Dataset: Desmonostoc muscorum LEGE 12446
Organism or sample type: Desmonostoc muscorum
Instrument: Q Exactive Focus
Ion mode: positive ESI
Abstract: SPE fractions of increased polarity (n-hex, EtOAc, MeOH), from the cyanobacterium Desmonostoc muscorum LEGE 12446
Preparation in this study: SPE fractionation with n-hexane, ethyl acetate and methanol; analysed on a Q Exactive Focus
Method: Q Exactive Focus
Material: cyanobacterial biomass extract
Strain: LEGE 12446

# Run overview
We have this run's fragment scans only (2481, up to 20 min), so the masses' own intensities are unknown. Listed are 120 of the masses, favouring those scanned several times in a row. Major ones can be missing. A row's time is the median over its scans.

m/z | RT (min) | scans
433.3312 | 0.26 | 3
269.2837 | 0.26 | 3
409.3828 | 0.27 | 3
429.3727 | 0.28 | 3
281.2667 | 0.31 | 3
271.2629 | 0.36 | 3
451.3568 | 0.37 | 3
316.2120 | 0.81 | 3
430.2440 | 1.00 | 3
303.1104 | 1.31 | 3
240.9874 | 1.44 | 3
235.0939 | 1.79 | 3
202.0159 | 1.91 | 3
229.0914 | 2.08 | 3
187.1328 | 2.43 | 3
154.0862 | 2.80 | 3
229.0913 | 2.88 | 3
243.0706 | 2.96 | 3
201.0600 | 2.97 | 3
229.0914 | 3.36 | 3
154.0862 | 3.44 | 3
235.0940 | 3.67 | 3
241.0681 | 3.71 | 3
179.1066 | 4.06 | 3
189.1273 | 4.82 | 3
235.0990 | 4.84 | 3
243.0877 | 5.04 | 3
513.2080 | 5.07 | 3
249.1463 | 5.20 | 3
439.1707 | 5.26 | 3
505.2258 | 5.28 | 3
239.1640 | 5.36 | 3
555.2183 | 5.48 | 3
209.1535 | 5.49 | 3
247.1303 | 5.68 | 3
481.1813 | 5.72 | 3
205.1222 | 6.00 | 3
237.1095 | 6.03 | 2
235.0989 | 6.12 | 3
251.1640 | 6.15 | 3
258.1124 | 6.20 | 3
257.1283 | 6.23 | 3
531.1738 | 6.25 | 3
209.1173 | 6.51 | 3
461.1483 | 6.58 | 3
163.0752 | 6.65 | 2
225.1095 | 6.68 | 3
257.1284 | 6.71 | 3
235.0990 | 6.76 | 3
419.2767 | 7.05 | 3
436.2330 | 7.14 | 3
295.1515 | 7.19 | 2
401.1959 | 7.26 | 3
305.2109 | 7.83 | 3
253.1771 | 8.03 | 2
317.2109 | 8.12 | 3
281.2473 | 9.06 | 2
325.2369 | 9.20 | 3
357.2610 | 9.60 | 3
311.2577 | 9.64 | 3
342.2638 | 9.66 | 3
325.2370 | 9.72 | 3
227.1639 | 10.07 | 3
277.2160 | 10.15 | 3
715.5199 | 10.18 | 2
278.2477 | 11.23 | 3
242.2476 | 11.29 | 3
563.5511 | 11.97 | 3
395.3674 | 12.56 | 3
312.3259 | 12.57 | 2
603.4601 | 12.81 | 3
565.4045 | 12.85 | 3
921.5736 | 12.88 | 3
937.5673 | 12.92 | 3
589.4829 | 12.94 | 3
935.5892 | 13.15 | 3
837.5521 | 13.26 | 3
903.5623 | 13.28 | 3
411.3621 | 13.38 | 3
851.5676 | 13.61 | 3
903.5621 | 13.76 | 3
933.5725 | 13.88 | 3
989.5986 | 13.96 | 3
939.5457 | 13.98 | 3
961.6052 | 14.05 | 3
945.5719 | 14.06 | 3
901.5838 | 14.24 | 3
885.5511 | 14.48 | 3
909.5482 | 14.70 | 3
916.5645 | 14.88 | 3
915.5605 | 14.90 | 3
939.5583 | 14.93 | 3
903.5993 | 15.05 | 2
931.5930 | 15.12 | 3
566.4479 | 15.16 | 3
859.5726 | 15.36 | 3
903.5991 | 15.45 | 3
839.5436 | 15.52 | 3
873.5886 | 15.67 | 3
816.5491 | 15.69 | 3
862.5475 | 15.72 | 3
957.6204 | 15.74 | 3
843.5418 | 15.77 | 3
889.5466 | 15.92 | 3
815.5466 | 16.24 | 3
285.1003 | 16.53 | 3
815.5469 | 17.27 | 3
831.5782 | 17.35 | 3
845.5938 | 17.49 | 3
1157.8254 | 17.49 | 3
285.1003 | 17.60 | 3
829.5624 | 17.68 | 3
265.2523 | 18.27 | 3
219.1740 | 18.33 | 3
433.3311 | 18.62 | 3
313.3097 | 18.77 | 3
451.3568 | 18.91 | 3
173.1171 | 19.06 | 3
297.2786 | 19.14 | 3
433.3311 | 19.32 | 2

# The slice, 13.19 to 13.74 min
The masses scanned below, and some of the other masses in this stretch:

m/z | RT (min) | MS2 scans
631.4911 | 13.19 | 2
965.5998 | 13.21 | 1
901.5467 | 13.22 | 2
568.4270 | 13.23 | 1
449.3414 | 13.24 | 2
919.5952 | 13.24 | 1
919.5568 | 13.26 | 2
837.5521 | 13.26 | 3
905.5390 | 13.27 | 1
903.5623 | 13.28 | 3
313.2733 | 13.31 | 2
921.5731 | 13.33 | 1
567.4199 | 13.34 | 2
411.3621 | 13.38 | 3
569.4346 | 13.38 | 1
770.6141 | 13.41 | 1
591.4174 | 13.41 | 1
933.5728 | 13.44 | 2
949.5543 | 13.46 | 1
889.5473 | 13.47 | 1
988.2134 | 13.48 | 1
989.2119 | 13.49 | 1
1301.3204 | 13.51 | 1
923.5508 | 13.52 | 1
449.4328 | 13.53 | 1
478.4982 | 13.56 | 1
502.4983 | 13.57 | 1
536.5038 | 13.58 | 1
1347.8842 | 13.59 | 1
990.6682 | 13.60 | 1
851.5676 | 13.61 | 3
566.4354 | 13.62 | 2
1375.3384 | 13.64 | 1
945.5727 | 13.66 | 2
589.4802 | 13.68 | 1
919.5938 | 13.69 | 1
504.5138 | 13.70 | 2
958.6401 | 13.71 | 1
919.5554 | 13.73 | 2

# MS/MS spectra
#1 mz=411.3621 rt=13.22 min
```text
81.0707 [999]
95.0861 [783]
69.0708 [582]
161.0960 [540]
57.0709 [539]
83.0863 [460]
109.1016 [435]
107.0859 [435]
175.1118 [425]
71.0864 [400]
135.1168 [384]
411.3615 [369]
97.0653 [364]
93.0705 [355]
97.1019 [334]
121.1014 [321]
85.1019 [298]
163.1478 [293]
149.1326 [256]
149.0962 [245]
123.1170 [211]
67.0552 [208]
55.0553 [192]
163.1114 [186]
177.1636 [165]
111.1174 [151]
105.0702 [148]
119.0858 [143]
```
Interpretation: Likely formula C29H46O ([M+H]+, ion C29H47O+).
Fragment ions: 55.0553: C4H7+ | 57.0709: C4H9+ | 67.0552: C5H7+ | 69.0708: C5H9+ | 71.0864: C5H11+ | 81.0707: C6H9+ | 83.0863: C6H11+ | 85.1019: C6H13+ | 93.0705: C7H9+ | 95.0861: C7H11+ | 97.0653: C6H9O+ | 97.1019: C7H13+ | 105.0702: C8H9+ | 107.0859: C8H11+ | 109.1016: C8H13+ | 111.1174: C8H15+ | 119.0858: C9H11+ | 121.1014: C9H13+ | 123.1170: C9H15+ | 135.1168: C10H15+ | 149.0962: C10H13O+ | 149.1326: C11H17+ | 175.1118: C12H15O+ | 411.3615: precursor
Candidates for C29H46O [M+H]+, with the chance of each: Stigmasta-4,6-dien-3-one, CCC(CCC(C)C1CCC2C3C=CC4=CC(=O)CCC4(C)C3CCC12C)C(C)C (0.28) | Stigmasta-3,5-dien-7-one, CCC(CCC(C)C1CCC2C3C(=O)C=C4C=CCCC4(C)C3CCC12C)C(C)C (0.08) | 2,4-Methylene cholesterol, C=C1CC2(C)C(=CCC3C2CCC2(C)C(C(C)CCCC(C)C)CCC32)C(=C)C1O (0.03) | none of these (0.61)

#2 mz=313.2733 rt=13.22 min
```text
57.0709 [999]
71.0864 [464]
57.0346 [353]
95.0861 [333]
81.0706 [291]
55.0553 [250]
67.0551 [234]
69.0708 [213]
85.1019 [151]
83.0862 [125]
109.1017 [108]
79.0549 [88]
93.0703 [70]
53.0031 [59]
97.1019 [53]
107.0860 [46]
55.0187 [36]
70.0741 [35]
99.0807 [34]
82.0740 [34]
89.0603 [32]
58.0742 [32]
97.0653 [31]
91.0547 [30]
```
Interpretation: Probably MG 16:0, C19H38O4, as [M+H-H2O]+.
Fragment ions: 53.0031: C3HO+ | 55.0553: C4H7+ | 57.0346: C3H5O+ | 57.0709: C4H9+ | 67.0551: C5H7+ | 69.0708: C5H9+ | 71.0864: C5H11+ | 79.0549: C6H7+ | 81.0706: C6H9+ | 83.0862: C6H11+ | 85.1019: C6H13+ | 93.0703: C7H9+ | 95.0861: C7H11+ | 97.1019: C7H13+ | 107.0860: C8H11+ | 109.1017: C8H13+

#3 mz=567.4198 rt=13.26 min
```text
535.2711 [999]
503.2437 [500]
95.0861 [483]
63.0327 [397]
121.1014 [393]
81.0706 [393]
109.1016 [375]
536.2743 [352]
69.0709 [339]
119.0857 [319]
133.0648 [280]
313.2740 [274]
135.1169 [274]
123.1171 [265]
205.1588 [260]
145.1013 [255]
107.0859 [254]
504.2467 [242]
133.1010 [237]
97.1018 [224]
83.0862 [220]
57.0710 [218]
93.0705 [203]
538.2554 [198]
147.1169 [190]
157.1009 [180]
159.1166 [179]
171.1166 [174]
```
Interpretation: Likely formula C40H54O2 ([M+H]+, ion C40H55O2+). This scan alone may not settle the call.
Fragment ions: 57.0710: C4H9+ | 69.0709: C5H9+ | 81.0706: C6H9+ | 83.0862: C6H11+ | 93.0705: C7H9+ | 95.0861: C7H11+ | 97.1018: C7H13+ | 107.0859: C8H11+ | 109.1016: C8H13+ | 119.0857: C9H11+ | 121.1014: C9H13+ | 123.1171: C9H15+ | 133.0648: C9H9O+ | 135.1169: C10H15+ | 145.1013: C11H13+ | 147.1169: C11H15+
Candidates for C40H54O2 [M+H]+, with the chance of each: 3'-Hydroxyechinenone, CC(C=CC=C(C)C=CC1=C(C)CC(O)CC1(C)C)=CC=CC=C(C)C=CC=C(C)C=CC1=C(C)C(=O)CCC1(C)C (0.14) | 4'-hydroxyechinenone, CC(C=CC=C(C)C=CC1=C(C)C(=O)CCC1(C)C)=CC=CC=C(C)C=CC=C(C)C=CC1=C(C)C(O)CCC1(C)C (0.08) | CC(C=CC=C(C)C=CC1=C(C)C(=O)CCC1(C)C)=CC=CC=C(C)C=CC=C(C)C=CC1=C(C)CCC(O)C1(C)C (0.04) | none of these (0.74)

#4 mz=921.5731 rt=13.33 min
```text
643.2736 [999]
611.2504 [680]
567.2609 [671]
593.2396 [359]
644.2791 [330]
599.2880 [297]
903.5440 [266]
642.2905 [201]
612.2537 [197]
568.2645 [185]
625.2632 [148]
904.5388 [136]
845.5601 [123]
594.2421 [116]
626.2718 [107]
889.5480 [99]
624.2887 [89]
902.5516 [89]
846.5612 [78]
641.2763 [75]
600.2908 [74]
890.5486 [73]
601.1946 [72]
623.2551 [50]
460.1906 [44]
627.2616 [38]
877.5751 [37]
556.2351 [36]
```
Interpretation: Ion formula probably C55H77N4O8+.

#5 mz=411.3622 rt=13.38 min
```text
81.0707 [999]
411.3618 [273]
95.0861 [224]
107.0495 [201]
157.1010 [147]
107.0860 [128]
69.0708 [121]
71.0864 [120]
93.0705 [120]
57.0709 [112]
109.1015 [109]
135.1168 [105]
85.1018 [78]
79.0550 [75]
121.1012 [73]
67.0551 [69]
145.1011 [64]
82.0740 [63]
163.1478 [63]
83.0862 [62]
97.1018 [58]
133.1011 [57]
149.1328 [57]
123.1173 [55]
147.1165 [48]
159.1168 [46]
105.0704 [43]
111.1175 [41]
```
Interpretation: Likely formula C29H46O ([M+H]+, ion C29H47O+).
Fragment ions: 57.0709: C4H9+ | 67.0551: C5H7+ | 69.0708: C5H9+ | 71.0864: C5H11+ | 79.0550: C6H7+ | 81.0707: C6H9+ | 83.0862: C6H11+ | 85.1018: C6H13+ | 93.0705: C7H9+ | 95.0861: C7H11+ | 97.1018: C7H13+ | 105.0704: C8H9+ | 107.0495: C7H7O+ | 107.0860: C8H11+ | 109.1015: C8H13+ | 111.1175: C8H15+ | 121.1012: C9H13+ | 123.1173: C9H15+ | 133.1011: C10H13+ | 135.1168: C10H15+ | 149.1328: C11H17+ | 159.1168: C12H15+ | 411.3618: precursor
Candidates, with the chance of each: Stigmasta-3,5-dien-7-one, CCC(CCC(C)C1CCC2C3C(=O)C=C4C=CCCC4(C)C3CCC12C)C(C)C as [M+H]+ (0.23) | CCC(CCC(C)C1CCC2C3C(=O)C=C4CC(O)CCC4(C)C3CCC12C)C(C)C as [M+H-H2O]+ (0.06) | Stigmasta-4,6-dien-3-one, CCC(CCC(C)C1CCC2C3C=CC4=CC(=O)CCC4(C)C3CCC12C)C(C)C as [M+H]+ (0.04) | none of these (0.67)

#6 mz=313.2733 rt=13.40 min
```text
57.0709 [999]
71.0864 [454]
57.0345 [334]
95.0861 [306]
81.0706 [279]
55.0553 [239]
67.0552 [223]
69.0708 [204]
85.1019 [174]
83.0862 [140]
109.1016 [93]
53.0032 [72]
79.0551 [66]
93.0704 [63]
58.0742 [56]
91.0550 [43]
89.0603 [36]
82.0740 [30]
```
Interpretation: Probably MG 16:0, C19H38O4, as [M+H-H2O]+.
Fragment ions: 53.0032: C3HO+ | 55.0553: C4H7+ | 57.0345: C3H5O+ | 57.0709: C4H9+ | 67.0552: C5H7+ | 69.0708: C5H9+ | 71.0864: C5H11+ | 79.0551: C6H7+ | 81.0706: C6H9+ | 83.0862: C6H11+ | 85.1019: C6H13+ | 91.0550: C7H7+ | 93.0704: C7H9+ | 95.0861: C7H11+ | 109.1016: C8H13+

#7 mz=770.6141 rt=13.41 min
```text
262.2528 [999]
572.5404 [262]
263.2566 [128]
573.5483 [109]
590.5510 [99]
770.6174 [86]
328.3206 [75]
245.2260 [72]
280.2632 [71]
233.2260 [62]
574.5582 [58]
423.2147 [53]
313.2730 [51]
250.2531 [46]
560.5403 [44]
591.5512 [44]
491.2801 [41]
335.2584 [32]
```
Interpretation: Ion formula probably C44H84NO9+. The call may need more than this one scan.

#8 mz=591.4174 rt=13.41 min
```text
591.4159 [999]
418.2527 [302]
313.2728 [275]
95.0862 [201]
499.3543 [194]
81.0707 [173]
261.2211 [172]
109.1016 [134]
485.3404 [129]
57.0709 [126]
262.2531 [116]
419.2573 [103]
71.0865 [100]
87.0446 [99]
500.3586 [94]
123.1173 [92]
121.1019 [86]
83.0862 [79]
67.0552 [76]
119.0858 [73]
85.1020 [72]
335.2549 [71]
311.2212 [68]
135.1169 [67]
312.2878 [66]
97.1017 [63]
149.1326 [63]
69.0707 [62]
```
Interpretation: Low-mass fragments fit 123.1173 C9H15+, 121.1019 C9H13+, 119.0858 C9H11+, 109.1016 C8H13+, 97.1017 C7H13+, 95.0862 C7H11+, 87.0446 C4H7O2+, 85.1020 C6H13+, 83.0862 C6H11+, 81.0707 C6H9+, 71.0865 C5H11+, 69.0707 C5H9+. No confident formula. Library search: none.

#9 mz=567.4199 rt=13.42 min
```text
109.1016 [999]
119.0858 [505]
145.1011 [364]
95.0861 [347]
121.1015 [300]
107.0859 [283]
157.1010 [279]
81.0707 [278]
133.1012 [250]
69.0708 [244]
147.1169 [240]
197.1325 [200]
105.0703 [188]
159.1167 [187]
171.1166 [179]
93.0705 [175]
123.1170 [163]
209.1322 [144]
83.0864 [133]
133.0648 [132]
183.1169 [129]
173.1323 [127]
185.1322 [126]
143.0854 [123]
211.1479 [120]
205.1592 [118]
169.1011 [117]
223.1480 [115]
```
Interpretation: Likely formula C40H54O2 ([M+H]+, ion C40H55O2+). Likely class: Prenol lipids.
Fragment ions: 69.0708: C5H9+ | 81.0707: C6H9+ | 83.0864: C6H11+ | 93.0705: C7H9+ | 95.0861: C7H11+ | 105.0703: C8H9+ | 107.0859: C8H11+ | 109.1016: C8H13+ | 119.0858: C9H11+ | 121.1015: C9H13+ | 123.1170: C9H15+ | 133.0648: C9H9O+ | 133.1012: C10H13+ | 143.0854: C11H11+ | 147.1169: C11H15+ | 205.1592: C14H21O+
Candidates for C40H54O2 [M+H]+, with the chance of each: Diatoxanthin, CC(C#CC1=C(C)CC(O)CC1(C)C)=CC=CC(C)=CC=CC=C(C)C=CC=C(C)C=CC1=C(C)CC(O)CC1(C)C (0.11) | none of these (0.89)

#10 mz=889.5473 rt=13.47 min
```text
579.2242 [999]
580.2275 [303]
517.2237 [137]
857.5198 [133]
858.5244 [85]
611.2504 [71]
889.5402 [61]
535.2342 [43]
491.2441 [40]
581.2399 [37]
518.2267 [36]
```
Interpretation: Ion formula probably C54H73N4O7+. The call may need more than this one scan.

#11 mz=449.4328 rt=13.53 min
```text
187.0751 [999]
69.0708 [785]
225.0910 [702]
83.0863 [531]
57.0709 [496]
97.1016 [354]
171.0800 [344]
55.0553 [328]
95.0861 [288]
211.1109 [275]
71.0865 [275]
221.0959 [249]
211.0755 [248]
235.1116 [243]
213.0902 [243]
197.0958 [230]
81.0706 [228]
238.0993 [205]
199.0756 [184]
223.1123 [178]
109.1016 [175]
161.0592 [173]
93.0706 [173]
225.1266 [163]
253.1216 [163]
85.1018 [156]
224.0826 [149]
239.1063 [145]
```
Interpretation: Low-mass fragments fit 109.1016 C8H13+, 97.1016 C7H13+, 95.0861 C7H11+, 93.0706 C7H9+, 85.1018 C6H13+, 83.0863 C6H11+, 81.0706 C6H9+, 69.0708 C5H9+. No confident formula. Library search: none.

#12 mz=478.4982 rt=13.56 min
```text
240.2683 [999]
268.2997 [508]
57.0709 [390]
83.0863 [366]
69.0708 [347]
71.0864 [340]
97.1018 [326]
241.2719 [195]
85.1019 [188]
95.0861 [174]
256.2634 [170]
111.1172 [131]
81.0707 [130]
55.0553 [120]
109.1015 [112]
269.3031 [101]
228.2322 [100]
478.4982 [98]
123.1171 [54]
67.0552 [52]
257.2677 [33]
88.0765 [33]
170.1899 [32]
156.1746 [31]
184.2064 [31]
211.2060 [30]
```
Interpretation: Ion formula C32H64NO+; adduct and structure open.
Fragment ions: 55.0553: C4H7+ | 57.0709: C4H9+ | 67.0552: C5H7+ | 69.0708: C5H9+ | 71.0864: C5H11+ | 81.0707: C6H9+ | 83.0863: C6H11+ | 85.1019: C6H13+ | 95.0861: C7H11+ | 97.1018: C7H13+ | 109.1015: C8H13+ | 111.1172: C8H15+ | 123.1171: C9H15+ | 478.4982: precursor

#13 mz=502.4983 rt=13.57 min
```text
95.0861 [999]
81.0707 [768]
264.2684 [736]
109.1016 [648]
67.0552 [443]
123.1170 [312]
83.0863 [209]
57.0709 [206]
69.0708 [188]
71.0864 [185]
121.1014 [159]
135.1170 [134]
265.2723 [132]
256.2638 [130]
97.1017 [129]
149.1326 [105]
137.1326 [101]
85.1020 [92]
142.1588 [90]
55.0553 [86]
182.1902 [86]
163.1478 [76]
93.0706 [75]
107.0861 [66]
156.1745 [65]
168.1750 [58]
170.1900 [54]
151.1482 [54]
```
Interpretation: Ion formula probably C34H64NO+.
Fragment ions: 55.0553: C4H7+ | 57.0709: C4H9+ | 67.0552: C5H7+ | 69.0708: C5H9+ | 71.0864: C5H11+ | 81.0707: C6H9+ | 83.0863: C6H11+ | 85.1020: C6H13+ | 93.0706: C7H9+ | 95.0861: C7H11+ | 97.1017: C7H13+ | 107.0861: C8H11+ | 109.1016: C8H13+ | 121.1014: C9H13+ | 123.1170: C9H15+ | 135.1170: C10H15+ | 137.1326: C10H17+ | 149.1326: C11H17+ | 151.1482: C11H19+ | 168.1750: C11H22N+

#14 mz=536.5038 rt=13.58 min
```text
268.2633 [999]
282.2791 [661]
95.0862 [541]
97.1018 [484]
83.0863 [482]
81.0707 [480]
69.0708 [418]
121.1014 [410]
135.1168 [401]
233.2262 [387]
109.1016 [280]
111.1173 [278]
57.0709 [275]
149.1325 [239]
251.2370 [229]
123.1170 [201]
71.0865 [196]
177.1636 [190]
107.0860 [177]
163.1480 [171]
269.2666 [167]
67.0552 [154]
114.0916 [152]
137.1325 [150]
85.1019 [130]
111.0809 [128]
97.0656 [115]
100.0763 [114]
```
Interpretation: Ion formula probably C34H66NO3+. The call may need more than this one scan.
Fragment ions: 57.0709: C4H9+ | 67.0552: C5H7+ | 69.0708: C5H9+ | 71.0865: C5H11+ | 81.0707: C6H9+ | 83.0863: C6H11+ | 85.1019: C6H13+ | 95.0862: C7H11+ | 97.0656: C6H9O+ | 97.1018: C7H13+ | 100.0763: C5H10NO+ | 107.0860: C8H11+ | 109.1016: C8H13+ | 111.0809: C7H11O+ | 111.1173: C8H15+ | 114.0916: C6H12NO+ | 121.1014: C9H13+ | 123.1170: C9H15+ | 135.1168: C10H15+ | 137.1325: C10H17+ | 149.1325: C11H17+

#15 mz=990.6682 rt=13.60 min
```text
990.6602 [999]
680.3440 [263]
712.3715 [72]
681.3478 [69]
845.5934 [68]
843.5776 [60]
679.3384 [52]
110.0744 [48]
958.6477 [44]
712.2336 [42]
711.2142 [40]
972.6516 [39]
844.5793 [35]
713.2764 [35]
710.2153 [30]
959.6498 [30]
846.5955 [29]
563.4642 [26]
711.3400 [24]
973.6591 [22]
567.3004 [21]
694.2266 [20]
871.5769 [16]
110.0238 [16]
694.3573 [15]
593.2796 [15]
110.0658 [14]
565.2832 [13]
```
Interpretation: Neutral losses: CH4O to 958.6477. Low-mass fragments fit 110.0238 C5H4NO2+. No confident formula. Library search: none.

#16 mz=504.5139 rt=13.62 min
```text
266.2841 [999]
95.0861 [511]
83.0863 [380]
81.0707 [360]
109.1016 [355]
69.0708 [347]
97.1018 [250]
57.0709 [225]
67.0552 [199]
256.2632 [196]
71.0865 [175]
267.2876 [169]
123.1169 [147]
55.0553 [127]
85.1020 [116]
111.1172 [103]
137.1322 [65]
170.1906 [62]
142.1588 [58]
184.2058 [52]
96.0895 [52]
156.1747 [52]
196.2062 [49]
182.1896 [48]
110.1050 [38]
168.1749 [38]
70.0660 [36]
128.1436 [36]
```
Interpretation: Ion formula C34H66NO+; adduct and structure open.
Fragment ions: 55.0553: C4H7+ | 57.0709: C4H9+ | 67.0552: C5H7+ | 69.0708: C5H9+ | 71.0865: C5H11+ | 81.0707: C6H9+ | 83.0863: C6H11+ | 85.1020: C6H13+ | 95.0861: C7H11+ | 97.1018: C7H13+ | 109.1016: C8H13+ | 111.1172: C8H15+ | 123.1169: C9H15+ | 156.1747: C10H22N+ | 170.1906: C11H24N+ | 196.2062: C13H26N+

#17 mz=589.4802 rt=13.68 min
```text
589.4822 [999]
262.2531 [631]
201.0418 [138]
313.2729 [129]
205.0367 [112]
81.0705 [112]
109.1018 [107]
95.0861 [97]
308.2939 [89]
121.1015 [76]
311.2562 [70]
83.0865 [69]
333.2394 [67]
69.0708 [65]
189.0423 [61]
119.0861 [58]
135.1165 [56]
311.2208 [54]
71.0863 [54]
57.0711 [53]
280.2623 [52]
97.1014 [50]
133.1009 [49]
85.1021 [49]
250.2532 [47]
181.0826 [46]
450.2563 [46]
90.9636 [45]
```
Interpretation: Low-mass fragments fit 121.1015 C9H13+, 119.0861 C9H11+, 109.1018 C8H13+, 97.1014 C7H13+, 95.0861 C7H11+, 85.1021 C6H13+, 83.0865 C6H11+, 81.0705 C6H9+, 71.0863 C5H11+. No confident formula. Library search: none.

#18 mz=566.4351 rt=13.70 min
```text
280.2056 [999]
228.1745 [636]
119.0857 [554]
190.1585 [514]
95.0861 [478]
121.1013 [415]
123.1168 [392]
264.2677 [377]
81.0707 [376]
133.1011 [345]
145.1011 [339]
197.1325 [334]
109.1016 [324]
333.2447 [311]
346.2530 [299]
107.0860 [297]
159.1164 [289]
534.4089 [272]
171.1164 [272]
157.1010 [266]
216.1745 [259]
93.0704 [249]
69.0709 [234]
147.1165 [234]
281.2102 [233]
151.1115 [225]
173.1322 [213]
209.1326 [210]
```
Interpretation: Low-mass fragments fit 109.1016 C8H13+, 107.0860 C8H11+, 95.0861 C7H11+, 93.0704 C7H9+, 81.0707 C6H9+. No confident formula. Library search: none.

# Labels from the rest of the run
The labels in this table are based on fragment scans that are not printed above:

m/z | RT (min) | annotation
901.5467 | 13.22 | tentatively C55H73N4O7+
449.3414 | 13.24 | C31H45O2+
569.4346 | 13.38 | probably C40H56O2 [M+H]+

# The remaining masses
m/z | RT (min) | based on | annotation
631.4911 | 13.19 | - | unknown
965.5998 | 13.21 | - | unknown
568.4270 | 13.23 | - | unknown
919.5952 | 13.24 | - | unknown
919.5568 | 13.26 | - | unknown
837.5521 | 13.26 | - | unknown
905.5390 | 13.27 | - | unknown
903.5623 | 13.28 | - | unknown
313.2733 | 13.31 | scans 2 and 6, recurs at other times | likely MG 16:0, C19H38O4 [M+H-H2O]+ (perhaps background, or a peak's tail)
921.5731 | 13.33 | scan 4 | tentatively C55H77N4O8+
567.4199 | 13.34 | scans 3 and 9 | probably C40H54O2 [M+H]+
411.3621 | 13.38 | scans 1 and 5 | probably C29H46O [M+H]+
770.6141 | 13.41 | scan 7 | tentatively C44H84NO9+
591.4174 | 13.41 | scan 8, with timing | probably [M+Na]+ of the molecule that gives 569.4346 (C40H56O2)
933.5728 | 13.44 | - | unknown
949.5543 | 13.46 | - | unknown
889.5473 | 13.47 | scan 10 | tentatively C54H73N4O7+
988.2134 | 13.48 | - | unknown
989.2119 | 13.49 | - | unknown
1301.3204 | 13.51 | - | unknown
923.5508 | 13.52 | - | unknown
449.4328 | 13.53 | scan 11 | unknown
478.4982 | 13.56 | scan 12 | C32H64NO+
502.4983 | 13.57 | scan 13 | tentatively C34H64NO+
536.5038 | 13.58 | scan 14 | tentatively C34H66NO3+
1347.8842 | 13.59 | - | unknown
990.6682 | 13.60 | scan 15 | unknown
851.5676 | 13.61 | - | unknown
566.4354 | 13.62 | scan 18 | unknown
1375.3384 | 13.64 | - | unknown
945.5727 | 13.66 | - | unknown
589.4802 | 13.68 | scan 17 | unknown
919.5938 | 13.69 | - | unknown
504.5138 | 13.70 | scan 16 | C34H66NO+
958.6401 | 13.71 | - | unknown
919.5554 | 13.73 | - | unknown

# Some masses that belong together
- At 13.38 min, 2 masses probably come from one molecule, C40H56O2: 569.4346 [M+H]+ and 591.4174 [M+Na]+.